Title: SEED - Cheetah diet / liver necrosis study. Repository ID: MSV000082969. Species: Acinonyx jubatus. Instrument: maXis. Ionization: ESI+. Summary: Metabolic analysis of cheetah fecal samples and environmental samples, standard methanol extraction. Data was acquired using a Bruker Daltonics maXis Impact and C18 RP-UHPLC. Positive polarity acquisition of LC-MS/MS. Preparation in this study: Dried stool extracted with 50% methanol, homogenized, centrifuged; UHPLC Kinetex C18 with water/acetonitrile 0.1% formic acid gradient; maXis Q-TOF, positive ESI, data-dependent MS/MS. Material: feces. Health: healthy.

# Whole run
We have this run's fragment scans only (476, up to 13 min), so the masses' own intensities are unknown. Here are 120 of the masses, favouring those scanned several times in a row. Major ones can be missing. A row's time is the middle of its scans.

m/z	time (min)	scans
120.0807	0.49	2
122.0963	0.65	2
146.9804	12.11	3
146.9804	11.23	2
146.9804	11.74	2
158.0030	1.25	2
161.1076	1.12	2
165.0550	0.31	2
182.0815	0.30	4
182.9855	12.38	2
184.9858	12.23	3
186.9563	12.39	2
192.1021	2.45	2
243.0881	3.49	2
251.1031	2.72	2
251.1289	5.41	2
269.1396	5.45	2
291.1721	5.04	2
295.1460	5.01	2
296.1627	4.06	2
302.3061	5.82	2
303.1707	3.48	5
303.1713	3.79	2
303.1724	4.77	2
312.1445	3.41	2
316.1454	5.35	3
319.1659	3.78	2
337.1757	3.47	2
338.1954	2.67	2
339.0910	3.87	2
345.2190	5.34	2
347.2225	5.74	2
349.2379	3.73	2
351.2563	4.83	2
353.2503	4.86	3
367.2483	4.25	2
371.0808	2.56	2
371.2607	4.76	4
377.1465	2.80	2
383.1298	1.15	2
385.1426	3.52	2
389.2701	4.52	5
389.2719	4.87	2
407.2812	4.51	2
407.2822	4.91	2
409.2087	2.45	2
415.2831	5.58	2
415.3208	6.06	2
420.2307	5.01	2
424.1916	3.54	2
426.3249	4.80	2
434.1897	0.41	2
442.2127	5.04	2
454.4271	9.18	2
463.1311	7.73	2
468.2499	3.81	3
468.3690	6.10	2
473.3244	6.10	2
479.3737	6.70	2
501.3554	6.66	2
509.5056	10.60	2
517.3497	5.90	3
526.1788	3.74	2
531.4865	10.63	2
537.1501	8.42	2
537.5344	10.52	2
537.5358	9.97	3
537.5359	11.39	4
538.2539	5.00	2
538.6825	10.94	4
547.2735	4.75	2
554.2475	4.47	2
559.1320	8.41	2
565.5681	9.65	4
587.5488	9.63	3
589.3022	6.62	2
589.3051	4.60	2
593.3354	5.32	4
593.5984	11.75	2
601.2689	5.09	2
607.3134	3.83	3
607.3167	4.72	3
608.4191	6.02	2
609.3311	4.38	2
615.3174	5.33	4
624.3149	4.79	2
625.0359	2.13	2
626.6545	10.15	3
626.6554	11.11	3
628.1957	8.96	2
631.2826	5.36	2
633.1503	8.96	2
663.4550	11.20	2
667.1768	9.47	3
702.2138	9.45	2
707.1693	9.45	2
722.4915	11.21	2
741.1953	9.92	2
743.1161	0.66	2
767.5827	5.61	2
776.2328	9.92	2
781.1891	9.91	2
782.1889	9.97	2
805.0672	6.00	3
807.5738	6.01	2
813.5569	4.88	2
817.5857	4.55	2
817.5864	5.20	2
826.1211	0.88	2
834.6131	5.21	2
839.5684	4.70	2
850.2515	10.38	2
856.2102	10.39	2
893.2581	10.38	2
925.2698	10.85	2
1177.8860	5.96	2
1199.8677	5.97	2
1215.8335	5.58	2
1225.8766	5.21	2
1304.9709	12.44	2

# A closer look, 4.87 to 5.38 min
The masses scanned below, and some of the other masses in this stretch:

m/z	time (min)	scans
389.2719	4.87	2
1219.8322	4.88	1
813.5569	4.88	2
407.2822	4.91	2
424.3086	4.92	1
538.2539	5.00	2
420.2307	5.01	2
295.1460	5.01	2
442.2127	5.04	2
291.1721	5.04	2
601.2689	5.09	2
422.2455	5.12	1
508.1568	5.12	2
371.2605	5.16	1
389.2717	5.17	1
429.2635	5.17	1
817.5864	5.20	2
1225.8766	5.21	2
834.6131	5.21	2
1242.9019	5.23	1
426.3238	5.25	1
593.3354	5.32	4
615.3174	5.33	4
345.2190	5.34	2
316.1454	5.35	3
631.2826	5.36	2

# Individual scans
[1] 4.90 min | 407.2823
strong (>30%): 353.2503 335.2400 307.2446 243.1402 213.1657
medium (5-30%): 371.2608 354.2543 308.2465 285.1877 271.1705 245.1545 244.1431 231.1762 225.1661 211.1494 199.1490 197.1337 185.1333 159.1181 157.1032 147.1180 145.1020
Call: [M+H]+ of 3-alpha-7-beta-12-keto (C24H38O5); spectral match. C12(C)C(=O)CC3C(C(O)CC4CC(O)CCC43C)C1CCC2C(C)CCC(=O)O. Belongs to Steroids and steroid derivatives.
Fragment ions:
  371.2608 = C24H35O3+ (loss of 2 H2O)
  353.2503 = C24H33O2+ (loss of 3 H2O)
  335.2400 = C24H31O+
  307.2446 = C23H31+
  245.1545 = C16H21O2+ (loss of C8H18O3)
  231.1762 = C16H23O+ (loss of C8H16O4)
  213.1657 = C16H21+ (loss of C8H18O5)
  211.1494 = C16H19+
  199.1490 = C15H19+
  197.1337 = C15H17+
  185.1333 = C14H17+
  159.1181 = C12H15+
  147.1180 = C11H15+
  145.1020 = C11H13+

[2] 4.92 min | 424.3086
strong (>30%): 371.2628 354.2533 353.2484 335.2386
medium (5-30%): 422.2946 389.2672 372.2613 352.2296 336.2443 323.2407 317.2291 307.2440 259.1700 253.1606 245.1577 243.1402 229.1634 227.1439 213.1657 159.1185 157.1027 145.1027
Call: Comes out with scan 1, and the two masses fit one molecule, C24H38O5, as [M+H]+ there and [M+NH4]+ here. The ion is then C24H42NO5+.
Candidates for C24H38O5 [M+NH4]+, with the chance of each:
  0.28 3-alpha-7-beta-12-keto, CC(CCC(=O)O)C1CCC2C3C(O)CC4CC(O)CCC4(C)C3CC(=O)C12C
  0.06 7-Ketodeoxycholic acid, CC(CCC(=O)O)C1CCC2C3C(=O)CC4CC(O)CCC4(C)C3CC(O)C12C
  0.66 not listed
Fragment ions:
  389.2672 = C24H37O4+ (loss of H2O + NH3)
  353.2484 = C24H33O2+
  335.2386 = C24H31O+
  307.2440 = C23H31+
  227.1439 = C16H19O+
  213.1657 = C16H21+
  157.1027 = C12H13+
  145.1027 = C11H13+

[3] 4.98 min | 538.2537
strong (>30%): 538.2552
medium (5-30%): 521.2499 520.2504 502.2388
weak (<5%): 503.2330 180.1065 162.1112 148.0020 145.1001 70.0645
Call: Best ion formula, uncertain: C30H34F2N3O4+. A better scan would help confirm this.

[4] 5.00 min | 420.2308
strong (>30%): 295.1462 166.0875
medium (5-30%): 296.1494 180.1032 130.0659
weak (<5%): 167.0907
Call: Best ion formula, uncertain: C25H30N3O3+. (p = 0.61).
Fragment ions:
  295.1462 = C18H19N2O2+ (loss of C7H11NO)
  180.1032 = C10H14NO2+
  166.0875 = C9H12NO2+
  130.0659 = C9H8N+

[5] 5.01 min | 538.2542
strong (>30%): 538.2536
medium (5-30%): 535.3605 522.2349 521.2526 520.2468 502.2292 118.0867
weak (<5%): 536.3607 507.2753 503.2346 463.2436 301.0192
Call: Best ion formula, uncertain: C30H34F2N3O4+. A better scan would help confirm this. (p = 0.60).
Candidates for C30H33F2N3O4 [M+H]+, with the chance of each:
  0.17 CC(C)(O)c1ccc(CN2CCC(c3ccc4ncc(C5CCC(=O)NC5=O)cc4c3F)C(C)(O)C2)cc1F
  0.04 Cc1cccc(C(F)F)c1Oc1ccc(C(C)(C)O)cc1-c1cn(C)c(=O)c2[nH]c(C(=O)NC(C)(C)C)cc12
  0.79 not listed
Fragment ions:
  538.2536 = precursor
  502.2292 = C30H30F2N3O2+ (loss of 2 H2O)
  118.0867 = C5H12NO2+

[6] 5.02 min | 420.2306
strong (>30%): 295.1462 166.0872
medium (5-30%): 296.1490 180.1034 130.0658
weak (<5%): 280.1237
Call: Best ion formula, uncertain: C25H30N3O3+. (p = 0.61).
Fragment ions:
  295.1462 = C18H19N2O2+ (loss of C7H11NO)
  180.1034 = C10H14NO2+
  166.0872 = C9H12NO2+
  130.0658 = C9H8N+

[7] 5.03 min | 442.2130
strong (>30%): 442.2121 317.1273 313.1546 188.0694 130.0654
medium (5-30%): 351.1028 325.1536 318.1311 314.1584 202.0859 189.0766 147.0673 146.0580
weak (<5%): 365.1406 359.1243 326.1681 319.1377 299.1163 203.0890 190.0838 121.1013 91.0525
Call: Likely formula C25H29N3O3 ([M+Na]+, ion C25H29N3NaO3+). (p = 0.76).
Fragment ions:
  442.2121 = precursor
  190.0838 = C9H13NNaO2+
  188.0694 = C9H11NNaO2+
  146.0580 = C7H9NNaO+
  130.0654 = C9H8N+
  121.1013 = C9H13+

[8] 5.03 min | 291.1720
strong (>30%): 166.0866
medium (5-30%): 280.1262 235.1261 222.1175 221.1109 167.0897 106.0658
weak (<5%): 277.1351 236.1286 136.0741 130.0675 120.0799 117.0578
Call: Formula candidates: C16H23N2O3+, score 0.15. Fragments with one fitting formula: 106.0658 C7H8N+.

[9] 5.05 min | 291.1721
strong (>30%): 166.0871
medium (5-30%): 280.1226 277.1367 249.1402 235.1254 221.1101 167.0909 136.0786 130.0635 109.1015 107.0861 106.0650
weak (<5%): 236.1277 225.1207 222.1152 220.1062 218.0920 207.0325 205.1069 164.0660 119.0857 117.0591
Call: Formula candidates: C16H23N2O3+, score 0.10. Fragments with one fitting formula: 109.1015 C8H13+, 107.0861 C8H11+, 106.0650 C7H8N+.

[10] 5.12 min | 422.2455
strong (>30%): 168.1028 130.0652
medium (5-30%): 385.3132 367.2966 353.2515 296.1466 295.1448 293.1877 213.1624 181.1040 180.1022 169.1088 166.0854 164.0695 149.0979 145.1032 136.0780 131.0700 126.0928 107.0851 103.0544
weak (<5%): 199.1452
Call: Best ion formula, uncertain: C25H32N3O3+. (p = 0.59).
Fragment ions:
  295.1448 = C18H19N2O2+ (loss of C7H13NO)
  293.1877 = C16H25N2O3+ (loss of C9H7N)
  213.1624 = C16H21+
  199.1452 = C10H19N2O2+
  180.1022 = C10H14NO2+
  168.1028 = C9H14NO2+
  166.0854 = C9H12NO2+
  130.0652 = C9H8N+
  126.0928 = C7H12NO+
  107.0851 = C8H11+
  103.0544 = C8H7+

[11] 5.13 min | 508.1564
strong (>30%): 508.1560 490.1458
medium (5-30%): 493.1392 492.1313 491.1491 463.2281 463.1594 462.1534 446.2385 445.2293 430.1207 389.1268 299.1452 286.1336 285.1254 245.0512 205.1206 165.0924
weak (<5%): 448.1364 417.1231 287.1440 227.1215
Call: Precursor loses H2O to 490.1458, CH2O2 to 462.1534.

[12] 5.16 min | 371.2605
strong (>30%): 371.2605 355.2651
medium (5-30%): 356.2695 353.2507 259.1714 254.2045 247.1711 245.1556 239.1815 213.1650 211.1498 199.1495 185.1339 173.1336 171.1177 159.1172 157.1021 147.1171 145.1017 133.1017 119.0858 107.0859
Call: Ion formula C24H35O3+; adduct and structure open. (p = 1.00). Likely class: Steroids and steroid derivatives.
Fragment ions:
  371.2605 = precursor
  353.2507 = C24H33O2+ (loss of H2O)
  259.1714 = C17H23O2+ (loss of C7H12O)
  247.1711 = C16H23O2+ (loss of C8H12O)
  245.1556 = C16H21O2+ (loss of C8H14O)
  239.1815 = C18H23+ (loss of C6H12O3)
  213.1650 = C16H21+ (loss of C8H14O3)
  211.1498 = C16H19+ (loss of C8H16O3)
  199.1495 = C15H19+ (loss of C9H16O3)
  185.1339 = C14H17+ (loss of C10H18O3)
  173.1336 = C13H17+ (loss of C11H18O3)
  171.1177 = C13H15+
  159.1172 = C12H15+
  157.1021 = C12H13+
  147.1171 = C11H15+
  145.1017 = C11H13+
  133.1017 = C10H13+
  119.0858 = C9H11+
  107.0859 = C8H11+

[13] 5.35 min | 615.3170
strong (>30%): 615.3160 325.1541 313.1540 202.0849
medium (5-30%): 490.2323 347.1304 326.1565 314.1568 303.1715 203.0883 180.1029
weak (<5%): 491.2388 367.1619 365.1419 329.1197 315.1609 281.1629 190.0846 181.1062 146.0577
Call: [M+Na]+ of C33H44N4O6, probably Urobilinogen, CCC1=C(C)C(Cc2[nH]c(Cc3[nH]c(CC4NC(=O)C(C)=C4CC)c(C)c3CCC(=O)O)c(CCC(=O)O)c2C)NC1=O. (p = 0.71). Likely class: Tetrapyrroles and derivatives.
Candidates for C33H44N4O6 [M+Na]+, with the chance of each:
  0.71 Urobilinogen, CCC1=C(C)C(Cc2[nH]c(Cc3[nH]c(CC4NC(=O)C(C)=C4CC)c(C)c3CCC(=O)O)c(CCC(=O)O)c2C)NC1=O
  0.08 CCC1=C(C)C(Cc2[nH]c(Cc3[nH]c(CC4NC(=O)C(CC)=C4C)c(C)c3CCC(=O)O)c(CCC(=O)O)c2C)NC1=O
  0.21 not listed
Fragment ions:
  615.3160 = precursor
  202.0849 = C10H13NNaO2+
  180.1029 = C10H14NO2+
  146.0577 = C7H9NNaO+

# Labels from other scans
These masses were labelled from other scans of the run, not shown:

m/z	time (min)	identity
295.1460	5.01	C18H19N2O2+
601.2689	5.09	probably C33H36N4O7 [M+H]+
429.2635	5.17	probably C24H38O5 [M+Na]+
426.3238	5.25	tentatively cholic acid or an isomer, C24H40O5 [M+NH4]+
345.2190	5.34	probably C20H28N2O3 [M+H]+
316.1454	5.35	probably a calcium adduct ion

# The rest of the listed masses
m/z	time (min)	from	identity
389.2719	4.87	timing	probably [M+H-H2O]+ of the molecule that gives 407.2822 (putatively 3-alpha-7-beta-12-keto)
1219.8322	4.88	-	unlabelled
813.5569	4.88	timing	probably [2M+H]+ of the molecule that gives 407.2822 (putatively 3-alpha-7-beta-12-keto)
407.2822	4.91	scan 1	putatively 3-alpha-7-beta-12-keto, C24H38O5 [M+H]+
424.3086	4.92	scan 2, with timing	probably [M+NH4]+ of the molecule that gives 407.2822 (putatively 3-alpha-7-beta-12-keto)
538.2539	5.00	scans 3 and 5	tentatively C30H34F2N3O4+
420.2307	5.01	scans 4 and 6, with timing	probably [M+H]+ of the molecule that gives 442.2127 (C25H29N3O3)
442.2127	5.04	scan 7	probably C25H29N3O3 [M+Na]+
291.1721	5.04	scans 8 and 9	unlabelled
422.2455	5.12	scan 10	tentatively C25H32N3O3+
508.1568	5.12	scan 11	unlabelled
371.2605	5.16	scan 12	C24H35O3+
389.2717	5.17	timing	probably [M+H-H2O]+ of the molecule that gives 429.2635 (C24H38O5)
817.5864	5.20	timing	probably [2M+H]+ of the molecule that gives 426.3238 (tentatively cholic acid or an isomer)
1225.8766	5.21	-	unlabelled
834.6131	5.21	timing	probably [2M+NH4]+ of the molecule that gives 426.3238 (tentatively cholic acid or an isomer)
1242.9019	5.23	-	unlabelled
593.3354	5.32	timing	probably [M+H]+ of the molecule that gives 615.3174 (likely Urobilinogen)
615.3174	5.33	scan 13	likely Urobilinogen, C33H44N4O6 [M+Na]+
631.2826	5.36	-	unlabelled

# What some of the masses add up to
- At 4.91 min, 4 masses probably come from one molecule, putatively 3-alpha-7-beta-12-keto (C24H38O5): 407.2822 [M+H]+, 424.3086 [M+NH4]+, 389.2719 [M+H-H2O]+ and 813.5569 [2M+H]+.
- At 5.04 min, 2 masses probably come from one molecule, C25H29N3O3: 442.2127 [M+Na]+ and 420.2307 [M+H]+.
- At 5.17 min, 2 masses probably come from one molecule, C24H38O5: 429.2635 [M+Na]+ and 389.2717 [M+H-H2O]+.
- At 5.25 min, 3 masses probably come from one molecule, tentatively cholic acid or an isomer (C24H40O5): 426.3238 [M+NH4]+, 817.5864 [2M+H]+ and 834.6131 [2M+NH4]+.
- At 5.33 min, 2 masses probably come from one molecule, likely Urobilinogen (C33H44N4O6): 615.3174 [M+Na]+ and 593.3354 [M+H]+.